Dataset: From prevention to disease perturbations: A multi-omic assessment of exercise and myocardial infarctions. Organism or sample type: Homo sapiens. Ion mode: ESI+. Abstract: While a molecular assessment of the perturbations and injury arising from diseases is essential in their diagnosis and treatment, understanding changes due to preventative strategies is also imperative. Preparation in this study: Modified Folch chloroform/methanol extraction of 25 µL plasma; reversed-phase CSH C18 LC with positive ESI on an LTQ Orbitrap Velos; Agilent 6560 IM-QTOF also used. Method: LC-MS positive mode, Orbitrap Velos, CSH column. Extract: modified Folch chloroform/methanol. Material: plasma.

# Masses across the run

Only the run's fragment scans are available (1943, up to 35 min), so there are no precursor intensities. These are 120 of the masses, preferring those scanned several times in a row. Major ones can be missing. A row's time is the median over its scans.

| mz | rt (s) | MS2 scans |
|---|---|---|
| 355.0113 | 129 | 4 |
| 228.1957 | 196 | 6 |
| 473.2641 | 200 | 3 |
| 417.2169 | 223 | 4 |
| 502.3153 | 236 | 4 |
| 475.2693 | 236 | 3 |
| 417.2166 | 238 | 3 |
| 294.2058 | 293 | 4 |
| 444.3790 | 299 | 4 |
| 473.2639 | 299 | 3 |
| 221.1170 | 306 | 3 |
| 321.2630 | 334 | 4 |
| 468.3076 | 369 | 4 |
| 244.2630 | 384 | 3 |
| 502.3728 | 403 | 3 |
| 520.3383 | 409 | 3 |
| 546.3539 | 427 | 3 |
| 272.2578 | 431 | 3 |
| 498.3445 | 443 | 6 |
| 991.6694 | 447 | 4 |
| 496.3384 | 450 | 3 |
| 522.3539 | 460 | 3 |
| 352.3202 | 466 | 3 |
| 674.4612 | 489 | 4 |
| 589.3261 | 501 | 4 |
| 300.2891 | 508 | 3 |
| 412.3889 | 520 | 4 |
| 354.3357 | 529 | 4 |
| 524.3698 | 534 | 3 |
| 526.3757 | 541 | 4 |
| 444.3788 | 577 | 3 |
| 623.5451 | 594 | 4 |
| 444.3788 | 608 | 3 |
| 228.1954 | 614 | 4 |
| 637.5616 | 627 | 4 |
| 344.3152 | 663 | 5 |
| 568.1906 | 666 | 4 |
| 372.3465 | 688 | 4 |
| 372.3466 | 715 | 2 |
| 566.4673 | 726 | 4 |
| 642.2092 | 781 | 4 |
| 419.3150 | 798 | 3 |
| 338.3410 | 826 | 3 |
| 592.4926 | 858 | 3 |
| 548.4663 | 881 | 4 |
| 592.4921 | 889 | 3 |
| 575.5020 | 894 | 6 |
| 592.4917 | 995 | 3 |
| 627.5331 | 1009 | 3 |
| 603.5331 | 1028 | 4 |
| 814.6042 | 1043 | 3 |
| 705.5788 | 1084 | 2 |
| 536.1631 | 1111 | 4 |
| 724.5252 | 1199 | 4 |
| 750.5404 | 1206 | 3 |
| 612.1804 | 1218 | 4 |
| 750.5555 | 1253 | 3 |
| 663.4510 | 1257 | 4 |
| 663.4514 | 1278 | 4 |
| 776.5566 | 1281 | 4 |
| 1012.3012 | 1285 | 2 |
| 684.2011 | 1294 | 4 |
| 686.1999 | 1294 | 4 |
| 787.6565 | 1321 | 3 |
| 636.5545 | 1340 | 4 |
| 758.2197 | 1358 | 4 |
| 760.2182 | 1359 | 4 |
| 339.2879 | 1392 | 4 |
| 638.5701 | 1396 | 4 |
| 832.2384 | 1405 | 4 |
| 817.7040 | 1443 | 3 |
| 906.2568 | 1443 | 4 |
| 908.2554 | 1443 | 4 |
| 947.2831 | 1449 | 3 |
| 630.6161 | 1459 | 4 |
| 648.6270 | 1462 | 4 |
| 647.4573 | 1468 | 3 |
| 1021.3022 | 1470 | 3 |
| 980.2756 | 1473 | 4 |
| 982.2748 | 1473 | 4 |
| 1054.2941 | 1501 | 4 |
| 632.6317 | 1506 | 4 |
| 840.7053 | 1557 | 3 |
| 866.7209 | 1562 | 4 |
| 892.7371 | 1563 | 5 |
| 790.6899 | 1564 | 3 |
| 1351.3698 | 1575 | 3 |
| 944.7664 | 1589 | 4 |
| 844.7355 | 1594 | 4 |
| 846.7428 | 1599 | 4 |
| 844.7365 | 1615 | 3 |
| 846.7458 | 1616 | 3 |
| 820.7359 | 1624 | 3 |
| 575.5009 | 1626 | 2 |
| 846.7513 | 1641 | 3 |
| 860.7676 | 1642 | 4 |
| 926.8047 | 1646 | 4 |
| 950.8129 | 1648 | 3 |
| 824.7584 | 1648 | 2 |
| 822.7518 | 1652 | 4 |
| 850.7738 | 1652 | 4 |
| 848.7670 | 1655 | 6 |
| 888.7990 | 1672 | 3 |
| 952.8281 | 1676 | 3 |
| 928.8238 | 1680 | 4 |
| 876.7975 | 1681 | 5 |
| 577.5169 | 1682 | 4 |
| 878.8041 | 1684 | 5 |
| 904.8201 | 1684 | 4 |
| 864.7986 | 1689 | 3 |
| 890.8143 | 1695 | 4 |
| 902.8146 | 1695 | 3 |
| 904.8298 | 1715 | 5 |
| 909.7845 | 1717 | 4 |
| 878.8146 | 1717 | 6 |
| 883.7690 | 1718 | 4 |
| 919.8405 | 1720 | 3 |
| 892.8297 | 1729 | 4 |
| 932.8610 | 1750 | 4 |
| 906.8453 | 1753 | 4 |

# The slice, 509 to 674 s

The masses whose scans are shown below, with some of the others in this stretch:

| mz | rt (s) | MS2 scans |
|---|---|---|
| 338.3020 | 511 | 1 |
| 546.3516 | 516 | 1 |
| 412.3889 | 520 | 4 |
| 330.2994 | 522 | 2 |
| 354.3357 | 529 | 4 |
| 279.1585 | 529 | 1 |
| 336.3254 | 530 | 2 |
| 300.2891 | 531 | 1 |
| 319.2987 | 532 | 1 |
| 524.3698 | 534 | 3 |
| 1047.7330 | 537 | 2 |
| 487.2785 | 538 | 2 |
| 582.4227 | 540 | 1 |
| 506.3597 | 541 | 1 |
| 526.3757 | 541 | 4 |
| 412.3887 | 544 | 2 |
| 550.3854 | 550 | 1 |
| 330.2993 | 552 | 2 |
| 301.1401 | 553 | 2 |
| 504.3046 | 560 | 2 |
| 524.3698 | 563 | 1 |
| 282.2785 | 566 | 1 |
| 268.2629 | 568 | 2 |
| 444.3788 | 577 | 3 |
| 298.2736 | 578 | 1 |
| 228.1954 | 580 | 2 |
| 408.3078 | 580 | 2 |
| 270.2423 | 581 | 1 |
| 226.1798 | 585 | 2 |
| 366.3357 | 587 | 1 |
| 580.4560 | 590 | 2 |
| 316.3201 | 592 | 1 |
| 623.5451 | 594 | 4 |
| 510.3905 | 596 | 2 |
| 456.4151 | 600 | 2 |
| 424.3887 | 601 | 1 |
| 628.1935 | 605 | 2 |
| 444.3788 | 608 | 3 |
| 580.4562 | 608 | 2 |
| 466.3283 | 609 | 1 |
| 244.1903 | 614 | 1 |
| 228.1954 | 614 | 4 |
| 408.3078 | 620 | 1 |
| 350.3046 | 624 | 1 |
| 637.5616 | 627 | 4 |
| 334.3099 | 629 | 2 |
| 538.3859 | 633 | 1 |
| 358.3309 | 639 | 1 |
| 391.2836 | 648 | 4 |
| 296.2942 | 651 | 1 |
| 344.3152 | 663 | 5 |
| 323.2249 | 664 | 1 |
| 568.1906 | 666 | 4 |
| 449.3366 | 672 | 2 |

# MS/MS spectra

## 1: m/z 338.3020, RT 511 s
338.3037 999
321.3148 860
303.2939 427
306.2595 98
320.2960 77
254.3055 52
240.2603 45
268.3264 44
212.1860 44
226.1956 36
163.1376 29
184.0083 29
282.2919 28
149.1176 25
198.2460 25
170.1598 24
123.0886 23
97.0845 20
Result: Tentative composition C19H41NNaO2+. This ion alone may not settle the call. Some main peaks are unassigned, so the spectrum may be mixed.

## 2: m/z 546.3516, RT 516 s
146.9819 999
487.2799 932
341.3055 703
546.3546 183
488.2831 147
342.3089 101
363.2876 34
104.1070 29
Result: Tentatively the lipid LPC 18:0 (C26H54NO7P, [M+Na]+). Confidence 0.52.
Fragment ions: 146.9819 C2H5NaO4P+; 341.3055 C21H41O3+; 487.2799 C23H45NaO7P+ (C3H9N lost); 546.3546 precursor

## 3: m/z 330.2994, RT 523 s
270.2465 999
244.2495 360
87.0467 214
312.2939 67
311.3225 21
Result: Tentative composition C19H40NO3+. Some main peaks are unassigned, so the spectrum may be mixed.

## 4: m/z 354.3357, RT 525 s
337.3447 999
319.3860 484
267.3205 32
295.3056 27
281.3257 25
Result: Tentative composition C22H44NO2+. Some main peaks are unassigned, so the spectrum may be mixed.

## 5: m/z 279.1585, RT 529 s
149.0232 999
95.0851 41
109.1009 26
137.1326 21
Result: C16H23O4+; most likely C16H22O4 as [M+H]+. No structure assigned. Confidence 0.99. Class: Benzene and substituted derivatives.
Fragment ions: 95.0851 C7H11+ (C9H12O4 lost); 149.0232 C8H5O3+ (C8H18O lost)

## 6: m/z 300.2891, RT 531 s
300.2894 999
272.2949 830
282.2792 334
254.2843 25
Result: C18H38NO2+; most likely C18H37NO2 as [M+H]+. No structure assigned. Confidence 0.77.
Fragment ions: 272.2949 C17H38NO+ (CO lost); 282.2792 C18H36NO+ (H2O lost); 300.2894 precursor

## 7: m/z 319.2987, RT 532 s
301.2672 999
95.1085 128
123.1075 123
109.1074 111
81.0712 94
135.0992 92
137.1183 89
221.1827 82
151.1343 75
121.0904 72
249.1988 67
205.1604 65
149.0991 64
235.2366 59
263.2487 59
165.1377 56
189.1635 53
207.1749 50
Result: Tentative composition C22H39O+. This ion alone may not settle the call. Some main peaks are unassigned, so the spectrum may be mixed.

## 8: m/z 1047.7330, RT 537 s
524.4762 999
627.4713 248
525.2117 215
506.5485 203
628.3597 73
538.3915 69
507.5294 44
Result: Composition C52H109N2O14P2+; not identified further. A better scan would help confirm this. Some main peaks are unassigned, so the spectrum may be mixed.

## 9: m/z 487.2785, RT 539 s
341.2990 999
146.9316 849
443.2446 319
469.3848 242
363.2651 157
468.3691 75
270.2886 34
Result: Tentative composition C23H45NaO7P+. A better scan would help confirm this.

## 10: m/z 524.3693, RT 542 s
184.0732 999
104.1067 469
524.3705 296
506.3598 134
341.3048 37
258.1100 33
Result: Fragments are those of a lysophosphatidylcholine. Mass fits LPC 18:0, C26H54NO7P, as [M+H]+. The spectrum gives chain length, not branching or attachment site.
Fragment ions: 104.1067 C5H14NO+; 184.0732 C5H15NO4P+; 506.3598 C26H53NO6P+ (H2O lost); 524.3705 precursor

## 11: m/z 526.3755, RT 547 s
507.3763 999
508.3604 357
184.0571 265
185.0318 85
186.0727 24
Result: Tentative composition C26H55NO7P+. The selected precursor is its M+2 isotope peak.

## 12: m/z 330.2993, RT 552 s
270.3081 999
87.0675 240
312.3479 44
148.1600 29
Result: Tentative composition C19H40NO3+.

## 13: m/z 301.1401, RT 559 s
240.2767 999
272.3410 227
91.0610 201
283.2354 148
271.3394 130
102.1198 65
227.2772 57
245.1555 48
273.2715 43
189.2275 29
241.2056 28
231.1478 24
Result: Composition C16H22NaO4+; not identified further. A better scan would help confirm this.

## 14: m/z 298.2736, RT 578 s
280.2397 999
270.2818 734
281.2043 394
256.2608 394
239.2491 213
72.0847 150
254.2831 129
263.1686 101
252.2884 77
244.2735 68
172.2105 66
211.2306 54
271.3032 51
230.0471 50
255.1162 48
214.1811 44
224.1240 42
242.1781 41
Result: Composition C18H36NO2+; not identified further.

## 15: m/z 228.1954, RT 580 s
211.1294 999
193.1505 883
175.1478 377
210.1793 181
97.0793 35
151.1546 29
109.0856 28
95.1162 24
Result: Composition C13H26NO2+; not identified further. A better scan would help confirm this. Some main peaks are unassigned, so the spectrum may be mixed.

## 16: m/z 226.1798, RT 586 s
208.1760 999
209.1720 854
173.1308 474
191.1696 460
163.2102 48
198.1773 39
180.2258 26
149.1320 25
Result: Composition C13H24NO2+; not identified further. A better scan would help confirm this. Some main peaks are unassigned, so the spectrum may be mixed.

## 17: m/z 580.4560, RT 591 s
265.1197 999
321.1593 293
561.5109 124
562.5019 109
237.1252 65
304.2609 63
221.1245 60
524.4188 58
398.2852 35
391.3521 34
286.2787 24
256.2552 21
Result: Tentative composition C34H62NO6+. A better scan would help confirm this.

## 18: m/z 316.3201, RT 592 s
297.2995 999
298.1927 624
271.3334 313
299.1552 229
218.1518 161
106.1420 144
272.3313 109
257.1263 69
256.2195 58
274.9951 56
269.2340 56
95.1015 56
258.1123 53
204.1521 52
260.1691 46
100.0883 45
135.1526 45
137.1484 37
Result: Tentative composition C19H42NO2+. A better scan would help confirm this.

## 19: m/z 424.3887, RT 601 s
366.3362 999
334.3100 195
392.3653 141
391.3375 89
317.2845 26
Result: Ranked ion formulas (unconfirmed): C25H50N3O2+, score 0.16.

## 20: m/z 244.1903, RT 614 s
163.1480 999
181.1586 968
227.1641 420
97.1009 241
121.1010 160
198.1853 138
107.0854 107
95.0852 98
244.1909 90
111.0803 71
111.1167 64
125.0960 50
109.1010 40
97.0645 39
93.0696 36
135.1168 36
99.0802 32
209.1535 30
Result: Composition C13H26NO3+; not identified further. Confidence 1.00.
Fragment ions: 95.0852 C7H11+ (C6H15NO3 lost); 97.1009 C7H13+ (C6H13NO3 lost); 107.0854 C8H11+; 111.0803 C7H11O+ (C6H15NO2 lost); 111.1167 C8H15+ (C5H11NO3 lost); 121.1010 C9H13+; 125.0960 C8H13O+ (C5H13NO2 lost); 163.1480 C12H19+; 181.1586 C12H21O+ (CH5NO2 lost); 198.1853 C12H24NO+ (CH2O2 lost); 227.1641 C13H23O3+ (NH3 lost); 244.1909 precursor

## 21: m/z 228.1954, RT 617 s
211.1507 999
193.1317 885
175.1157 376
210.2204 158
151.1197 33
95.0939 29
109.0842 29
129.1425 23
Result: Tentative composition C13H26NO2+. A better scan would help confirm this. Some main peaks are unassigned, so the spectrum may be mixed.

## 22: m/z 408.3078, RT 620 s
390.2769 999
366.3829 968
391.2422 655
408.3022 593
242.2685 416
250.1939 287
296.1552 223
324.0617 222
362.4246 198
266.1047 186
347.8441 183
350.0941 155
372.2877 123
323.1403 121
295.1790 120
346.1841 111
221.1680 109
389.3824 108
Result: Neutral losses: 2 H2O to 372.2877.

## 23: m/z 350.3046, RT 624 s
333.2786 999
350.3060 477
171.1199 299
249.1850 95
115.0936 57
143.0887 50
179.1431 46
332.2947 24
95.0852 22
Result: Composition C22H40NO2+; not identified further. Confidence 0.99.
Fragment ions: 179.1431 C12H19O+ (C10H21NO lost); 249.1850 C16H25O2+ (C6H15N lost); 333.2786 C22H37O2+ (NH3 lost); 350.3060 precursor

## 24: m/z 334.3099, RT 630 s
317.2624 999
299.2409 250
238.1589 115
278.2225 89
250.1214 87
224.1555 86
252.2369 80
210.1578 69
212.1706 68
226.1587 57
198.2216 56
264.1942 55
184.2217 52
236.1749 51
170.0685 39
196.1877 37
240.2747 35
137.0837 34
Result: Composition C22H40NO+; not identified further. A better scan would help confirm this. Some main peaks are unassigned, so the spectrum may be mixed.

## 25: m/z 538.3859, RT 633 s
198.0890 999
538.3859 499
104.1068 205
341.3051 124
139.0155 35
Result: C27H57NO7P+; most likely C27H56NO7P as [M+H]+. No structure assigned. Confidence 0.87. Class: Glycerophospholipids.
Fragment ions: 104.1068 C5H14NO+; 198.0890 C6H17NO4P+; 341.3051 C21H41O3+ (C6H16NO4P lost); 538.3859 precursor
Structure candidates, most likely first: CCCCCCCCCCCCCCCCOCC(COP(=O)([O-])OCCC[N+](C)(C)C)OC(C)=O as [M+H]+, p=0.07; CCCCCCCCCCCCCCCCOCC(COP(=O)(OC)OCC[N+](C)(C)C)OC(C)=O as [M]+, p=0.04; CCCCCCCCCCCCCCCCCC(=O)OCC(O)COP(=O)([O-])OCCC[N+](C)(C)C as [M+H]+, p=0.04; other, p=0.85

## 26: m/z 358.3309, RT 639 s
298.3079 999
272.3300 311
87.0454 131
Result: Tentative composition C21H44NO3+.

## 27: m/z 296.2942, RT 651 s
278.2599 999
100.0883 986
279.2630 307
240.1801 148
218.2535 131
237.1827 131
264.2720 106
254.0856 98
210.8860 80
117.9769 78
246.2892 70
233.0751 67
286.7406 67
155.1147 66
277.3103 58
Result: Tentative composition C19H38NO+. Confidence 0.76.

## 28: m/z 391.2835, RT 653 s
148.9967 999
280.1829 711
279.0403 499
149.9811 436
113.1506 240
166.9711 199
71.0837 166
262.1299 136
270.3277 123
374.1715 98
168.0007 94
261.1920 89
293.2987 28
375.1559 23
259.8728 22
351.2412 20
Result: Composition C24H39O4+; not identified further. A better scan would help confirm this. Some main peaks are unassigned, so the spectrum may be mixed.

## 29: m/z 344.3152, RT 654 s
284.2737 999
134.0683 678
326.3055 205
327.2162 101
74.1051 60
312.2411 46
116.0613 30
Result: Tentative composition C20H42NO3+. A better scan would help confirm this.

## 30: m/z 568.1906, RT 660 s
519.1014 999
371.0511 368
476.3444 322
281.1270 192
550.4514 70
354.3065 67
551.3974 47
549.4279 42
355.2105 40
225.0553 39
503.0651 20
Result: Likely siloxane background ion. A better scan would help confirm this. Confidence 0.93.

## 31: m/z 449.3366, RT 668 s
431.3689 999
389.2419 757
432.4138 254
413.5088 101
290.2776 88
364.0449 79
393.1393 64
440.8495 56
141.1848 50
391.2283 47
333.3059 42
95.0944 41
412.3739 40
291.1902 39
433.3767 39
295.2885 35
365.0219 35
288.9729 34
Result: Tentative composition C26H45N2O4+. A better scan would help confirm this. Some main peaks are unassigned, so the spectrum may be mixed.

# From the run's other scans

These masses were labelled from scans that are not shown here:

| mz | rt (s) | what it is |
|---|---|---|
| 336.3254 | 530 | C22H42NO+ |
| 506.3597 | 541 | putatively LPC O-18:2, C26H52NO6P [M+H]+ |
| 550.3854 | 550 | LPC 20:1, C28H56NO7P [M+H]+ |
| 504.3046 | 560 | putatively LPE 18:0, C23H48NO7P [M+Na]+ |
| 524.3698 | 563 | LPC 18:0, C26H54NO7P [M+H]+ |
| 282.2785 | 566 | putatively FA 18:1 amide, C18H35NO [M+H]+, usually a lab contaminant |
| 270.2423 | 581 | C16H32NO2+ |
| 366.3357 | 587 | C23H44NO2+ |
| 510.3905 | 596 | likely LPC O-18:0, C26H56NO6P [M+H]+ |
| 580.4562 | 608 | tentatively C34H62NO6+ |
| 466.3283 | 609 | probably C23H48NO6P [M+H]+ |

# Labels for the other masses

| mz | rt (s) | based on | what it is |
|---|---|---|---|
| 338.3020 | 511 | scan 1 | tentatively C19H41NNaO2+ (the spectrum may be mixed) |
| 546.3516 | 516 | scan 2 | tentatively LPC 18:0, C26H54NO7P [M+Na]+ |
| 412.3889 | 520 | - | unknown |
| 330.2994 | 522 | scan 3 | tentatively C19H40NO3+ (the spectrum may be mixed) |
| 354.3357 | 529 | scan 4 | tentatively C22H44NO2+ (the spectrum may be mixed) |
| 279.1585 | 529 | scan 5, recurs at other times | probably C16H22O4 [M+H]+ (perhaps background, or a peak's tail) |
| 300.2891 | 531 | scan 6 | probably C18H37NO2 [M+H]+ |
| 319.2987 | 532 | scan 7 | tentatively C22H39O+ (the spectrum may be mixed) |
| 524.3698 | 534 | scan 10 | LPC 18:0, C26H54NO7P [M+H]+ |
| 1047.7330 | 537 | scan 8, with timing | probably [2M+H]+ of the molecule that gives 524.3698 (LPC 18:0) |
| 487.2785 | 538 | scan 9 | tentatively C23H45NaO7P+ |
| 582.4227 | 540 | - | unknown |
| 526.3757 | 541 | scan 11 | perhaps an isotope peak of C26H55NO7P+ |
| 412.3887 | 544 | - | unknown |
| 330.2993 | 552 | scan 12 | tentatively C19H40NO3+ |
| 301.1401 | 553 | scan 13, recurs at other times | probably C16H22NaO4+ (perhaps background, or a peak's tail) |
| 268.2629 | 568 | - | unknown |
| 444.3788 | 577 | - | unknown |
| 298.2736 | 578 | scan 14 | probably C18H36NO2+ |
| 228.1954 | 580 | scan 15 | probably C13H26NO2+ (the spectrum may be mixed) |
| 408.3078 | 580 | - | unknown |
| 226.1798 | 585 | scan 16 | probably C13H24NO2+ (the spectrum may be mixed) |
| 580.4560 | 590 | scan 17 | tentatively C34H62NO6+ |
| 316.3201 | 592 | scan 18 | tentatively C19H42NO2+ |
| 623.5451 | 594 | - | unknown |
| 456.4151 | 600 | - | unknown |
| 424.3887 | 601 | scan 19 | unknown |
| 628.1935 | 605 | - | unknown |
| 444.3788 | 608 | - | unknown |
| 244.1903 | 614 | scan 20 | C13H26NO3+ |
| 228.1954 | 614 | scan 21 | tentatively C13H26NO2+ (the spectrum may be mixed) |
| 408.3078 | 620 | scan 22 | unknown |
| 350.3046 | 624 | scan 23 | C22H40NO2+ |
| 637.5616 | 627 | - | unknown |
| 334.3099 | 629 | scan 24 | probably C22H40NO+ (the spectrum may be mixed) |
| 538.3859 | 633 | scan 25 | probably C27H56NO7P [M+H]+ |
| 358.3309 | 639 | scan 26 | tentatively C21H44NO3+ |
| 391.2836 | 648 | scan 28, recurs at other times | probably C24H39O4+ (the spectrum may be mixed) (perhaps background, or a peak's tail) |
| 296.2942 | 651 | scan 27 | tentatively C19H38NO+ |
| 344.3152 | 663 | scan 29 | tentatively C20H42NO3+ |
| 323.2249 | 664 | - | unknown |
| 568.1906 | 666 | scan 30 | probably a siloxane background ion |
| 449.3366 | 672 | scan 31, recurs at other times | tentatively C26H45N2O4+ (the spectrum may be mixed) (perhaps background, or a peak's tail) |

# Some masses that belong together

- At 534 s, 2 masses probably come from one molecule, LPC 18:0 (C26H54NO7P): 524.3698 [M+H]+ and 1047.7330 [2M+H]+.